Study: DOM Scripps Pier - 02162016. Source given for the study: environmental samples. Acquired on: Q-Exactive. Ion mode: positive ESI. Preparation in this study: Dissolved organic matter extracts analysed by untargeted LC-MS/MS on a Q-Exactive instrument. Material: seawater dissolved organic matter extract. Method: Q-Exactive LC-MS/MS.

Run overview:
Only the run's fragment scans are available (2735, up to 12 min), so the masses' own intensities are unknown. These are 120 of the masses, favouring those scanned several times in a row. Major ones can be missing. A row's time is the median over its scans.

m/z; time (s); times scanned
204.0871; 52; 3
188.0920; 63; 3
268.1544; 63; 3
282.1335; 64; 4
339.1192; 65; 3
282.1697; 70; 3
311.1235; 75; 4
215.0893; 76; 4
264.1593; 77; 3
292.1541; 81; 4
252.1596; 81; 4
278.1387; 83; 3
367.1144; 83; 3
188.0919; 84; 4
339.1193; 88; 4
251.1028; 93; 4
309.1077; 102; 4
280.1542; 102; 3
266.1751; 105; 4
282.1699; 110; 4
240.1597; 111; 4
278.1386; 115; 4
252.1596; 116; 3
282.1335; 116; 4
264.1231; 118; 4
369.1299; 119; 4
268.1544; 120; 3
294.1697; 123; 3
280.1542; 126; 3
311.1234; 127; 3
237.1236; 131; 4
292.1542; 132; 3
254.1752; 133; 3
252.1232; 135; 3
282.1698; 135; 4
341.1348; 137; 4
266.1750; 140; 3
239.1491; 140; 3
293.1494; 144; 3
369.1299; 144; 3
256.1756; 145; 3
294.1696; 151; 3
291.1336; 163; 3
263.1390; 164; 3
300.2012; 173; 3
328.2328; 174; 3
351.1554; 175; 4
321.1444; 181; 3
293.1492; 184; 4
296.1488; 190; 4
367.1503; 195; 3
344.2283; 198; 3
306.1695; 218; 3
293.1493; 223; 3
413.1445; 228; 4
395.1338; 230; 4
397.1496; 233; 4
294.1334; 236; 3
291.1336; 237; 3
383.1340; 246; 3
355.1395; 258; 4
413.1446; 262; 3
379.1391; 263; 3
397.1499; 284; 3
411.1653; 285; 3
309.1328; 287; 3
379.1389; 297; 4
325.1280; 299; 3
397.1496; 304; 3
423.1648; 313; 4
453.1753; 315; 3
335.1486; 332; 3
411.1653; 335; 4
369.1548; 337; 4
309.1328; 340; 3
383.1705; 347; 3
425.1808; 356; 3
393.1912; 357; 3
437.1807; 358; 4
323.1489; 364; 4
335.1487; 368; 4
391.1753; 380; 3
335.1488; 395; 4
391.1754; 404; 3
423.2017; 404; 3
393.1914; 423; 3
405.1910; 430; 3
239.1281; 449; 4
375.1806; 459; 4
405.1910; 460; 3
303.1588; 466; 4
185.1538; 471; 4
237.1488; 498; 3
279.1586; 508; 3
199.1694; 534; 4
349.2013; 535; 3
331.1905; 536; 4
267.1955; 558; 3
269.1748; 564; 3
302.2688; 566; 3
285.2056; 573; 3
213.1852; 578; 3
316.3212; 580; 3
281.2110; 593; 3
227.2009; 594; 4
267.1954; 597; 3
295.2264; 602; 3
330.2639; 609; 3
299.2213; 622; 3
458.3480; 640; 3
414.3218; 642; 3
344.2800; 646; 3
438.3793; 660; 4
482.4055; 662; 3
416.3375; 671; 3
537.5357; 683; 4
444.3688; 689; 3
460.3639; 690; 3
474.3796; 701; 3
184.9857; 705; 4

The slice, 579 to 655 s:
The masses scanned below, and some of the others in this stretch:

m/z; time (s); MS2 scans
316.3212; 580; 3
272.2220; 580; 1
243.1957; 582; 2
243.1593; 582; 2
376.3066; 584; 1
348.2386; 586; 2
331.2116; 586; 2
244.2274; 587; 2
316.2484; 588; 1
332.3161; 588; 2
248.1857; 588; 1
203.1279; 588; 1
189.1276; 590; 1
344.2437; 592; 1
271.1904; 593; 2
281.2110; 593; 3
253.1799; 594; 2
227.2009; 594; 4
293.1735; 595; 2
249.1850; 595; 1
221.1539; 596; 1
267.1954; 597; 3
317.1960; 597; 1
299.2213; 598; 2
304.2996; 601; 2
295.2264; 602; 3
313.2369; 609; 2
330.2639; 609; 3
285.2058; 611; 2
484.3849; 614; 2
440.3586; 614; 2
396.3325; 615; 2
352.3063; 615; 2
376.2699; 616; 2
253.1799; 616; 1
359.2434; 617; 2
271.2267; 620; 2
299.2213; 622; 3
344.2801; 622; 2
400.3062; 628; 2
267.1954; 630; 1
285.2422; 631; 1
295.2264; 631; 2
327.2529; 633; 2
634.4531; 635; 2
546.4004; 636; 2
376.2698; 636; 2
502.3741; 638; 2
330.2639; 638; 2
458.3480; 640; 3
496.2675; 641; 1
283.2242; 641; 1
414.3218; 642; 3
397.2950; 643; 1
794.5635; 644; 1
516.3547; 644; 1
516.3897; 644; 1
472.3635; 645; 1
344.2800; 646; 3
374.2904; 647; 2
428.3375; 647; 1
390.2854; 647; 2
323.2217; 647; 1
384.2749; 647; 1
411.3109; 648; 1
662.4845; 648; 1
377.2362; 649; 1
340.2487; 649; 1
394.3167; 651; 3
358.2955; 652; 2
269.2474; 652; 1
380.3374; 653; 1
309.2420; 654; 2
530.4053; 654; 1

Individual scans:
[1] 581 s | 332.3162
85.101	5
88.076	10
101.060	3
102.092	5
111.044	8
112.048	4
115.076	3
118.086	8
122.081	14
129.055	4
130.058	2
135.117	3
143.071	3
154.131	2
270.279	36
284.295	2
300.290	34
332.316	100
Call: The ion is C19H42NO3+.
Peak assignments:
332.316: C19H42NO3+ (precursor)
300.290: C18H38NO2+
284.295: C18H38NO+
270.279: C17H36NO+
135.117: C10H15+
122.081: C4H12NO3+
118.086: C5H12NO2+
115.076: C6H11O2+
102.092: C5H12NO+
101.060: C5H9O2+
88.076: C4H10NO+
85.101: C6H13+

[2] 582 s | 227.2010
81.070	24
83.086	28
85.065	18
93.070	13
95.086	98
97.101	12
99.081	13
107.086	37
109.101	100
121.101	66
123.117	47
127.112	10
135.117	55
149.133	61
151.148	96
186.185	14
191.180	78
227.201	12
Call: The ion is C14H27O2+.
Peak assignments:
227.201: C14H27O2+ (precursor)
191.180: C14H23+
151.148: C11H19+
149.133: C11H17+
127.112: C8H15O+
123.117: C9H15+
121.101: C9H13+
109.101: C8H13+
107.086: C8H11+
99.081: C6H11O+
97.101: C7H13+
95.086: C7H11+
93.070: C7H9+
85.065: C5H9O+
83.086: C6H11+
81.070: C6H9+

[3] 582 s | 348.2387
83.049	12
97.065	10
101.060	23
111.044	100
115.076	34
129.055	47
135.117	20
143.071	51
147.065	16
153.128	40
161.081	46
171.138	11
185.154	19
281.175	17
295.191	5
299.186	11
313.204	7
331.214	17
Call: Ion C17H34NO6+, likely [M+NH4]+ of C17H30O6; structure open. Class: Fatty Acyls.
Peak assignments:
299.186: C16H27O5+
295.191: C17H27O4+
281.175: C16H25O4+
185.154: C11H21O2+
171.138: C10H19O2+
161.081: C7H13O4+
153.128: C10H17O+
147.065: C6H11O4+
143.071: C7H11O3+
135.117: C10H15+
129.055: C6H9O3+
115.076: C6H11O2+
111.044: C6H7O2+
101.060: C5H9O2+
97.065: C6H9O+
83.049: C5H7O+

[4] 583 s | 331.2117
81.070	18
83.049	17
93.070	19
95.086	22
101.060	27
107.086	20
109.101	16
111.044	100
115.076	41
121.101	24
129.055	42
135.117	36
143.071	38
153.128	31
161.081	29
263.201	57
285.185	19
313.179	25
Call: Comes out with scan 3, and together they fit one molecule, C17H30O6, as [M+NH4]+ there and [M+H]+ here. That would make the ion C17H31O6+.
Peak assignments:
161.081: C7H13O4+
153.128: C10H17O+
143.071: C7H11O3+
135.117: C10H15+
129.055: C6H9O3+
121.101: C9H13+
115.076: C6H11O2+
111.044: C6H7O2+
109.101: C8H13+
107.086: C8H11+
101.060: C5H9O2+
95.086: C7H11+
93.070: C7H9+
83.049: C5H7O+
81.070: C6H9+

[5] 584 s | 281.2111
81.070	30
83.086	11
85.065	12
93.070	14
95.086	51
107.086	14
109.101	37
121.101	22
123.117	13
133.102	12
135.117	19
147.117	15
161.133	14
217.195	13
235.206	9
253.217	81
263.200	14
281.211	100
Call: The ion is C17H29O3+.
Peak assignments:
281.211: C17H29O3+ (precursor)
263.200: C17H27O2+
253.217: C16H29O2+
235.206: C16H27O+
217.195: C16H25+
161.133: C12H17+
147.117: C11H15+
135.117: C10H15+
133.102: C10H13+
123.117: C9H15+
121.101: C9H13+
109.101: C8H13+
107.086: C8H11+
95.086: C7H11+
93.070: C7H9+
85.065: C5H9O+
83.086: C6H11+
81.070: C6H9+

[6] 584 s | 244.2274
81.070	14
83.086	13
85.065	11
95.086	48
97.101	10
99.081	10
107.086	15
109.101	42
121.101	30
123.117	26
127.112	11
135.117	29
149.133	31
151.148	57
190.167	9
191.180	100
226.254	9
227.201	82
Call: The ion is C14H30NO2+.
Peak assignments:
227.201: C14H27O2+
191.180: C14H23+
151.148: C11H19+
149.133: C11H17+
127.112: C8H15O+
123.117: C9H15+
121.101: C9H13+
109.101: C8H13+
107.086: C8H11+
99.081: C6H11O+
97.101: C7H13+
95.086: C7H11+
85.065: C5H9O+
83.086: C6H11+
81.070: C6H9+

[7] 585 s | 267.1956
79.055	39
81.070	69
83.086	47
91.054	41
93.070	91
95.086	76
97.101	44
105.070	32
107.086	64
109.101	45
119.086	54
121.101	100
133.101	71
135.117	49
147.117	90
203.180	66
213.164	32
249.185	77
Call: The ion is C16H27O3+.
Peak assignments:
249.185: C16H25O2+
213.164: C16H21+
203.180: C15H23+
147.117: C11H15+
135.117: C10H15+
133.101: C10H13+
121.101: C9H13+
119.086: C9H11+
109.101: C8H13+
107.086: C8H11+
105.070: C8H9+
97.101: C7H13+
95.086: C7H11+
93.070: C7H9+
91.054: C7H7+
83.086: C6H11+
81.070: C6H9+
79.055: C6H7+

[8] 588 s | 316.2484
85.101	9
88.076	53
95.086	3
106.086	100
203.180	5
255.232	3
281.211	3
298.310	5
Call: The ion is C17H34NO4+.
Peak assignments:
203.180: C15H23+
85.101: C6H13+

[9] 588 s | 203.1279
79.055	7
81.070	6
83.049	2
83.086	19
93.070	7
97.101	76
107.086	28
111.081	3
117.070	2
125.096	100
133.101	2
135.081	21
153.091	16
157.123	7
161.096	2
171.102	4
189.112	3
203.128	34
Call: The ion is C10H19O4+. May be an in-source fragment.
Peak assignments:
203.128: C10H19O4+ (precursor)
171.102: C9H15O3+
157.123: C9H17O2+
153.091: C9H13O2+
135.081: C9H11O+
125.096: C8H13O+
107.086: C8H11+
97.101: C7H13+
93.070: C7H9+
83.086: C6H11+
81.070: C6H9+
79.055: C6H7+

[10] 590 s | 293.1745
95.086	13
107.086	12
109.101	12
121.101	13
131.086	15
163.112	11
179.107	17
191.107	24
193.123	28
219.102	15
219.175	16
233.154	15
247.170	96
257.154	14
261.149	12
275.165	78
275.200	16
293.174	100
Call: Level 3: related to the [M+H]+ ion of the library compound, CC(C(=O)O)=C1CCC2(C)CCC(=O)C(C)C2C1=O, with +C2H4 (+28.0313 Da). Likely C17H24O4, observed as [M+H]+. The formula is firmer than the structure.
Peak assignments:
293.174: C17H25O4+ (precursor)
275.165: C17H23O3+
257.154: C17H21O2+
247.170: C16H23O2+
233.154: C15H21O2+
219.175: C15H23O+
191.107: C12H15O2+
179.107: C11H15O2+
163.112: C11H15O+
131.086: C10H11+
121.101: C9H13+
109.101: C8H13+
107.086: C8H11+
95.086: C7H11+

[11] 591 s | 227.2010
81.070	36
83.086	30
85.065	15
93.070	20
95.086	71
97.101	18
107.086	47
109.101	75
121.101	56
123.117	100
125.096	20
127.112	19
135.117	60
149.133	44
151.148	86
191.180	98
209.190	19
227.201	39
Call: The ion is C14H27O2+.
Peak assignments:
227.201: C14H27O2+ (precursor)
209.190: C14H25O+
191.180: C14H23+
151.148: C11H19+
149.133: C11H17+
127.112: C8H15O+
125.096: C8H13O+
123.117: C9H15+
121.101: C9H13+
109.101: C8H13+
107.086: C8H11+
97.101: C7H13+
95.086: C7H11+
93.070: C7H9+
85.065: C5H9O+
83.086: C6H11+
81.070: C6H9+

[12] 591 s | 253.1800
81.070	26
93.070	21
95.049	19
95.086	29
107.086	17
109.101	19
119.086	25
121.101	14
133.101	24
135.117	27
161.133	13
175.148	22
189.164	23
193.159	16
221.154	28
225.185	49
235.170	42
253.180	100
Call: Level 3: related to the [M+H-H2O]+ ion of 5-hydroxyculmorin, CC1(C)C(O)CCC2(C)C3C(O)CC2(C)C(O)C31, with +O (+15.9949 Da). That gives C15H25O3+. The link is tentative.
Peak assignments:
253.180: C15H25O3+ (precursor)
235.170: C15H23O2+
193.159: C13H21O+
175.148: C13H19+
161.133: C12H17+
135.117: C10H15+
133.101: C10H13+
121.101: C9H13+
119.086: C9H11+
109.101: C8H13+
107.086: C8H11+
95.086: C7H11+
95.049: C6H7O+
93.070: C7H9+
81.070: C6H9+

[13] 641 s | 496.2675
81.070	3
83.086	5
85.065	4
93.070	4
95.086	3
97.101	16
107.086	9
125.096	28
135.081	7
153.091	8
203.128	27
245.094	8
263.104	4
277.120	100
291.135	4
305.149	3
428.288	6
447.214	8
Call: Ion C23H43ClNO8+, likely [M+NH4]+ of C23H39ClO8; structure open. Class: Carboxylic acids and derivatives.
Peak assignments:
447.214: C22H36ClO7+
291.135: C14H24ClO4+
277.120: C13H22ClO4+
245.094: C12H18ClO3+
203.128: C10H19O4+
153.091: C9H13O2+
135.081: C9H11O+
125.096: C8H13O+
107.086: C8H11+
97.101: C7H13+
85.065: C5H9O+
83.086: C6H11+

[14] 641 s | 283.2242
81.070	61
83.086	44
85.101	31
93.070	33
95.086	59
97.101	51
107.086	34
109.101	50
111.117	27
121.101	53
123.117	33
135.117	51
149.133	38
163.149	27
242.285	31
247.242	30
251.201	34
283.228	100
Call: Fragments with one fitting formula: 85.101 C6H13+, 83.086 C6H11+, 81.070 C6H9+.

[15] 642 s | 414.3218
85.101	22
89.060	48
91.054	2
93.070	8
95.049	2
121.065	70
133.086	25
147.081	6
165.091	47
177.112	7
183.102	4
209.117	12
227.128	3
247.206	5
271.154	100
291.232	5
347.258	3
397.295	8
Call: Ion C23H44NO5+, likely [M+NH4]+ of C23H40O5; structure open.
Peak assignments:
397.295: C23H41O5+
271.154: C14H23O5+
209.117: C12H17O3+
183.102: C10H15O3+
165.091: C10H13O2+
147.081: C10H11O+
121.065: C8H9O+
93.070: C7H9+
85.101: C6H13+

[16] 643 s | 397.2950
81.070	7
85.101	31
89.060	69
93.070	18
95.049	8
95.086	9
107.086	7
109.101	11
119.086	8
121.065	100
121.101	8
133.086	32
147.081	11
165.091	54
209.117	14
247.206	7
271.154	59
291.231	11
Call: Appears at about the same time as scan 15, and together they fit one molecule, C23H40O5, as [M+NH4]+ there and [M+H]+ here. So this ion is probably C23H41O5+.
Ranked candidates for C23H40O5 [M+H]+:
25% CCCCCCC(C)(C)c1ccc(OCCOCCOCCOCCO)cc1
19% nonoxynol 4, CCCCCCCCCc1ccc(OCCOCCOCCOCCO)cc1
56% none of these
Peak assignments:
291.231: C19H31O2+
271.154: C14H23O5+
247.206: C17H27O+
209.117: C12H17O3+
165.091: C10H13O2+
147.081: C10H11O+
121.101: C9H13+
121.065: C8H9O+
119.086: C9H11+
109.101: C8H13+
107.086: C8H11+
95.086: C7H11+
95.049: C6H7O+
93.070: C7H9+
85.101: C6H13+
81.070: C6H9+

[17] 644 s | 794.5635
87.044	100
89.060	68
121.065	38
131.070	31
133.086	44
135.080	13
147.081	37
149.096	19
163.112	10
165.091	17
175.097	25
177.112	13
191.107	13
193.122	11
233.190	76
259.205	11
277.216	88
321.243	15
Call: Ion C41H80NO13+, likely [M+NH4]+ of C41H76O13; structure open.
Peak assignments:
321.243: C20H33O3+
277.216: C18H29O2+
259.205: C18H27O+
233.190: C16H25O+
193.122: C12H17O2+
191.107: C12H15O2+
177.112: C8H17O4+
175.097: C8H15O4+
165.091: C10H13O2+
163.112: C11H15O+
149.096: C10H13O+
147.081: C10H11O+
135.080: C9H11O+
133.086: C6H13O3+
131.070: C6H11O3+
121.065: C8H9O+
89.060: C4H9O2+
87.044: C4H7O2+

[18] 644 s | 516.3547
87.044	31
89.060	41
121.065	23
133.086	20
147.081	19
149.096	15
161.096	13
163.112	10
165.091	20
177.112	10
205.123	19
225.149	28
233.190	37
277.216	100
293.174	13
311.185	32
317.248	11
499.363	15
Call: Ion formula probably C24H54NO8S+. The call may need more than this one scan.
Peak assignments:
277.216: C18H29O2+
233.190: C16H25O+
225.149: C13H21O3+
205.123: C13H17O2+
177.112: C8H17O4+
165.091: C10H13O2+
163.112: C11H15O+
161.096: C11H13O+
149.096: C10H13O+
147.081: C10H11O+
133.086: C6H13O3+
121.065: C8H9O+
89.060: C4H9O2+
87.044: C4H7O2+

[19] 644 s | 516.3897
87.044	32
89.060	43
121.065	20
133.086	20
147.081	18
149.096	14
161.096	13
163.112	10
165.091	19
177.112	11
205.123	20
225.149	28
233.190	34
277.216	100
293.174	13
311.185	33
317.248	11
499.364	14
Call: Ion C28H54NO7+, likely [M+NH4]+ of C28H50O7; structure open.
Ranked candidates for C28H50O7 [M+NH4]+:
7% CCOCCOCCOCCOCCOCCOCCOc1ccc(C(C)(C)CC(C)(C)C)cc1 (in silico)
4% CCCCCCCCCCc1ccc(OCCOCCOCCOCCOCCOCCO)cc1
89% none of these
Peak assignments:
499.364: C28H51O7+
277.216: C18H29O2+
233.190: C16H25O+
225.149: C13H21O3+
205.123: C13H17O2+
165.091: C10H13O2+
163.112: C11H15O+
161.096: C11H13O+
149.096: C10H13O+
147.081: C10H11O+
121.065: C8H9O+
87.044: C4H7O2+

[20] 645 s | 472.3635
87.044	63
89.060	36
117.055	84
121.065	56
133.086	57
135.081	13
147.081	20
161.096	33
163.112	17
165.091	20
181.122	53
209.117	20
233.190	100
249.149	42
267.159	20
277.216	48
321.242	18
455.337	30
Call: Tentatively CCOCCOCCOCCOCCOCCOc1ccc(C(C)(C)CC(C)(C)C)cc1 or a related isomer (C26H46O6, [M+NH4]+).
Ranked candidates for C26H46O6 [M+NH4]+:
18% CCOCCOCCOCCOCCOCCOc1ccc(C(C)(C)CC(C)(C)C)cc1
11% CCC(C)(C)c1ccc(OCCOCCOCCOCCOCCO)c(C(C)(C)CC)c1
71% none of these
Peak assignments:
455.337: C26H47O6+
249.149: C15H21O3+
233.190: C16H25O+
209.117: C12H17O3+
181.122: C11H17O2+
165.091: C10H13O2+
163.112: C11H15O+
161.096: C11H13O+
147.081: C10H11O+
135.081: C9H11O+
121.065: C8H9O+
117.055: C5H9O3+
87.044: C4H7O2+

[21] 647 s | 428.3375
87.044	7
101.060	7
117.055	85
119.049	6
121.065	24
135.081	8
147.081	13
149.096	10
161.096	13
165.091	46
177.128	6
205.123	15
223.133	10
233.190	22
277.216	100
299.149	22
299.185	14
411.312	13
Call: Ion formula probably C24H46NO5+. A better scan would help confirm this.
Peak assignments:
411.312: C24H43O5+
299.185: C16H27O5+
233.190: C16H25O+
223.133: C13H19O3+
205.123: C13H17O2+
177.128: C12H17O+
165.091: C10H13O2+
161.096: C11H13O+
149.096: C10H13O+
147.081: C10H11O+
135.081: C9H11O+
121.065: C8H9O+
119.049: C8H7O+
117.055: C5H9O3+
101.060: C5H9O2+
87.044: C4H7O2+

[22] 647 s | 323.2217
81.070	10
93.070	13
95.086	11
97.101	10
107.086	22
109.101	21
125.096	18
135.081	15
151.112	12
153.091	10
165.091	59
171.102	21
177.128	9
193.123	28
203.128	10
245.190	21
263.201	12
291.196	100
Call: Ion C19H31O4+, likely [M+H]+ of C19H30O4; structure open.
Peak assignments:
291.196: C18H27O3+
263.201: C17H27O2+
245.190: C17H25O+
203.128: C10H19O4+
193.123: C12H17O2+
177.128: C12H17O+
171.102: C9H15O3+
165.091: C10H13O2+
153.091: C9H13O2+
151.112: C10H15O+
135.081: C9H11O+
125.096: C8H13O+
109.101: C8H13+
107.086: C8H11+
97.101: C7H13+
95.086: C7H11+
93.070: C7H9+
81.070: C6H9+

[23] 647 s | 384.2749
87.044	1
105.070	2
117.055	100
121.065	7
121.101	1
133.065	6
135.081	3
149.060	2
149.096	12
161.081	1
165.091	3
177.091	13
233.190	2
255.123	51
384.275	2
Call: The ion is C21H38NO5+. Class: Benzene and substituted derivatives.
Peak assignments:
384.275: C21H38NO5+ (precursor)
255.123: C13H19O5+
177.091: C11H13O2+
149.096: C10H13O+
133.065: C9H9O+
121.065: C8H9O+
117.055: C5H9O3+

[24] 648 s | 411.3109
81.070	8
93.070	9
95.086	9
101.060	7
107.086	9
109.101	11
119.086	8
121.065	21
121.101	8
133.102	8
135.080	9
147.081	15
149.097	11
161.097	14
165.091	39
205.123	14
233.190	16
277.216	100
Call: Ion C24H43O5+, likely [M+H]+ of C24H42O5; structure open.
Peak assignments:
277.216: C18H29O2+
233.190: C16H25O+
205.123: C13H17O2+
165.091: C10H13O2+
161.097: C11H13O+
149.097: C10H13O+
147.081: C10H11O+
135.080: C9H11O+
133.102: C10H13+
121.101: C9H13+
121.065: C8H9O+
119.086: C9H11+
109.101: C8H13+
107.086: C8H11+
101.060: C5H9O2+
95.086: C7H11+
93.070: C7H9+
81.070: C6H9+

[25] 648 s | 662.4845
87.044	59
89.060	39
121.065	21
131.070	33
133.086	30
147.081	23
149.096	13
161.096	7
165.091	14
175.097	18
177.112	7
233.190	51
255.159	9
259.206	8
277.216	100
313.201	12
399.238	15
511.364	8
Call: Ion C35H68NO10+, likely [M+NH4]+ of C35H64O10; structure open.
Peak assignments:
313.201: C17H29O5+
277.216: C18H29O2+
259.206: C18H27O+
255.159: C14H23O4+
233.190: C16H25O+
175.097: C8H15O4+
165.091: C10H13O2+
161.096: C11H13O+
149.096: C10H13O+
147.081: C10H11O+
131.070: C6H11O3+
121.065: C8H9O+
87.044: C4H7O2+

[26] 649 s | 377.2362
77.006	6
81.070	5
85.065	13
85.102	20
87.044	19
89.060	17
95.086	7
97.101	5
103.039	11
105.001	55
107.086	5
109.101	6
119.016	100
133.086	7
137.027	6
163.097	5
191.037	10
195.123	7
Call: Ion C19H37O5S+, likely [M+H]+ of C19H36O5S; structure open. Class: Carboxylic acids and derivatives. A better scan would help confirm this.
Peak assignments:
195.123: C8H19O5+
191.037: C7H11O4S+
163.097: C7H15O4+
137.027: C4H9O3S+
119.016: C4H7O2S+
109.101: C8H13+
107.086: C8H11+
105.001: C3H5O2S+
103.039: C4H7O3+
97.101: C7H13+
95.086: C7H11+
87.044: C4H7O2+
85.102: C6H13+
85.065: C5H9O+
81.070: C6H9+
77.006: C2H5OS+

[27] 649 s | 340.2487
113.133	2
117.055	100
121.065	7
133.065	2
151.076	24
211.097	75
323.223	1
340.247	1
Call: The ion is C19H34NO4+. Class: Benzene and substituted derivatives.
Peak assignments:
340.247: C19H34NO4+ (precursor)
211.097: C11H15O4+
151.076: C9H11O2+
121.065: C8H9O+
117.055: C5H9O3+

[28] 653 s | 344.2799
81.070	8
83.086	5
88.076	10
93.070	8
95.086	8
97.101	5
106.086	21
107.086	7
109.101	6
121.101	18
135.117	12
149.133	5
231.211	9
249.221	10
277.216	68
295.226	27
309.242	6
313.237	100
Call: The ion is C19H38NO4+.
Peak assignments:
313.237: C18H33O4+
309.242: C19H33O3+
295.226: C18H31O3+
277.216: C18H29O2+
249.221: C17H29O+
231.211: C17H27+
149.133: C11H17+
135.117: C10H15+
121.101: C9H13+
109.101: C8H13+
107.086: C8H11+
97.101: C7H13+
95.086: C7H11+
93.070: C7H9+
83.086: C6H11+
81.070: C6H9+

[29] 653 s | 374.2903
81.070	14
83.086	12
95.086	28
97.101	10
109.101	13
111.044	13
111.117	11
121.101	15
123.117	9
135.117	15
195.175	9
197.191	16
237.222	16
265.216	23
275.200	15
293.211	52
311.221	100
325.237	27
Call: Ion C20H40NO5+, likely [M+NH4]+ of C20H36O5; structure open.
Peak assignments:
325.237: C19H33O4+
311.221: C18H31O4+
293.211: C18H29O3+
275.200: C18H27O2+
265.216: C17H29O2+
237.222: C16H29O+
197.191: C13H25O+
195.175: C13H23O+
135.117: C10H15+
123.117: C9H15+
121.101: C9H13+
111.117: C8H15+
111.044: C6H7O2+
109.101: C8H13+
97.101: C7H13+
95.086: C7H11+
83.086: C6H11+
81.070: C6H9+

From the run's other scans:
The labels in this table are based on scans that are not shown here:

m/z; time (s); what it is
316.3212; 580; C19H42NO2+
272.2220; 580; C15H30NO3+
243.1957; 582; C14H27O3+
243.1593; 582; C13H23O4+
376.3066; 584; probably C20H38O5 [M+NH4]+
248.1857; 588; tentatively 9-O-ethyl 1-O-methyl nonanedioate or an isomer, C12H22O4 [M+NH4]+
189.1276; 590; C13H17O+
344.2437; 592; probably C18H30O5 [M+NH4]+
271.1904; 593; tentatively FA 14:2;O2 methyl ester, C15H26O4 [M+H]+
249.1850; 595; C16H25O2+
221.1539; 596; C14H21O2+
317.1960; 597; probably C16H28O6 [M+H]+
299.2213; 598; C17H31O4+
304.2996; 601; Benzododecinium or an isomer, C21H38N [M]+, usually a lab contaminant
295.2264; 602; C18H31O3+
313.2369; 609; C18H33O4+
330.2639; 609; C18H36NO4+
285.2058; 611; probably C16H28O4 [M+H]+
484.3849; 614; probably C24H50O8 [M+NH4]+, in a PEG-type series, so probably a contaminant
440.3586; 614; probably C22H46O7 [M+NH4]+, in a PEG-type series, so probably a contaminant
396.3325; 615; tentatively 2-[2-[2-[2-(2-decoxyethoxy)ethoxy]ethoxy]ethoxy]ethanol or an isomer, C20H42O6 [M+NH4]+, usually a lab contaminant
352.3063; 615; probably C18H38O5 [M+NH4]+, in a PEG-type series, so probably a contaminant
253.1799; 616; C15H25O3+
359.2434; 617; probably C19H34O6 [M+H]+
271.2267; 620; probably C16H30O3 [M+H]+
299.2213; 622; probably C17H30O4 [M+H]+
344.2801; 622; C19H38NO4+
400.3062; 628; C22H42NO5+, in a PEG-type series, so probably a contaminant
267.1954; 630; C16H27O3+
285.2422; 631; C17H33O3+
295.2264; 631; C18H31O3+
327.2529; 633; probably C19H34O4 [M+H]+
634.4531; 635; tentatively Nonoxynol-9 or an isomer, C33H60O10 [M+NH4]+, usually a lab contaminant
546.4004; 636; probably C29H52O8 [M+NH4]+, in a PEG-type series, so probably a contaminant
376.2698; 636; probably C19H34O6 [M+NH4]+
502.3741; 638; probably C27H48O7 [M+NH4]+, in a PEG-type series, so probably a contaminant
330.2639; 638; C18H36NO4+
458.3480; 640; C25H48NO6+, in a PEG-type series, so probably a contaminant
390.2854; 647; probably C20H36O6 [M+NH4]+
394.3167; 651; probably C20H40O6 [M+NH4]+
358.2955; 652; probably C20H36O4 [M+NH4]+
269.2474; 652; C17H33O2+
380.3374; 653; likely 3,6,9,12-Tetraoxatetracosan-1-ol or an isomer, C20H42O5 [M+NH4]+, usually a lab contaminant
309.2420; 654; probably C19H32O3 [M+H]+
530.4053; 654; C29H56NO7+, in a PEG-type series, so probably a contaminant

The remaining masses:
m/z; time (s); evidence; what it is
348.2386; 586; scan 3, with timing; probably [M+NH4]+ of the molecule that gives 331.2116 (C17H30O6)
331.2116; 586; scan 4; probably C17H30O6 [M+H]+
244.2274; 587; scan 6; C14H30NO2+
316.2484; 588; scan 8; C17H34NO4+
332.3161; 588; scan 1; C19H42NO3+
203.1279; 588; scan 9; C10H19O4+
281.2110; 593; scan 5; C17H29O3+
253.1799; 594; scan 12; C15H25O3+
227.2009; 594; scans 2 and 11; C14H27O2+
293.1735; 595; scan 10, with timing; probably C17H24O4 [M+H]+, though it may just be [M+Na]+ of the molecule that gives 271.1904 (tentatively FA 14:2;O2 methyl ester)
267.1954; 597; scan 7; C16H27O3+
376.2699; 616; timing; probably [M+NH4]+ of the molecule that gives 359.2434 (C19H34O6)
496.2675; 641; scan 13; probably C23H39ClO8 [M+NH4]+
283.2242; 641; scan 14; unknown
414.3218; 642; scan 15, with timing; probably [M+NH4]+ of the molecule that gives 397.2950 (C23H40O5)
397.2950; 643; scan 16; probably C23H40O5 [M+H]+
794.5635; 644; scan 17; probably C41H76O13 [M+NH4]+, in a PEG-type series, so probably a contaminant
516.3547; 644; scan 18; tentatively C24H54NO8S+, in a PEG-type series, so probably a contaminant
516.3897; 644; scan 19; probably C28H50O7 [M+NH4]+, in a PEG-type series, so probably a contaminant
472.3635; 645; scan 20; tentatively CCOCCOCCOCCOCCOCCOc1ccc(C(C)(C)CC(C)(C)C)cc1 or an isomer, C26H46O6 [M+NH4]+, usually a lab contaminant
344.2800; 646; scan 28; C19H38NO4+
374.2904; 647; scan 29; probably C20H36O5 [M+NH4]+
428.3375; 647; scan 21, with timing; probably [M+NH4]+ of the molecule that gives 411.3109 (C24H42O5)
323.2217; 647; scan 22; probably C19H30O4 [M+H]+
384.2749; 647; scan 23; C21H38NO5+, in a PEG-type series, so probably a contaminant
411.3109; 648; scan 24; probably C24H42O5 [M+H]+
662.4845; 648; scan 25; probably C35H64O10 [M+NH4]+, in a PEG-type series, so probably a contaminant
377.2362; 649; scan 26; probably C19H36O5S [M+H]+
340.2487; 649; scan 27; C19H34NO4+, in a PEG-type series, so probably a contaminant

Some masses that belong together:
- At 586 s, 2 masses probably come from one molecule, C17H30O6: 331.2116 [M+H]+ and 348.2386 [M+NH4]+.
- At 617 s, 2 masses probably come from one molecule, C19H34O6: 359.2434 [M+H]+ and 376.2699 [M+NH4]+.
- At 643 s, 2 masses probably come from one molecule, C23H40O5: 397.2950 [M+H]+ and 414.3218 [M+NH4]+.
- At 648 s, 2 masses probably come from one molecule, C24H42O5: 411.3109 [M+H]+ and 428.3375 [M+NH4]+.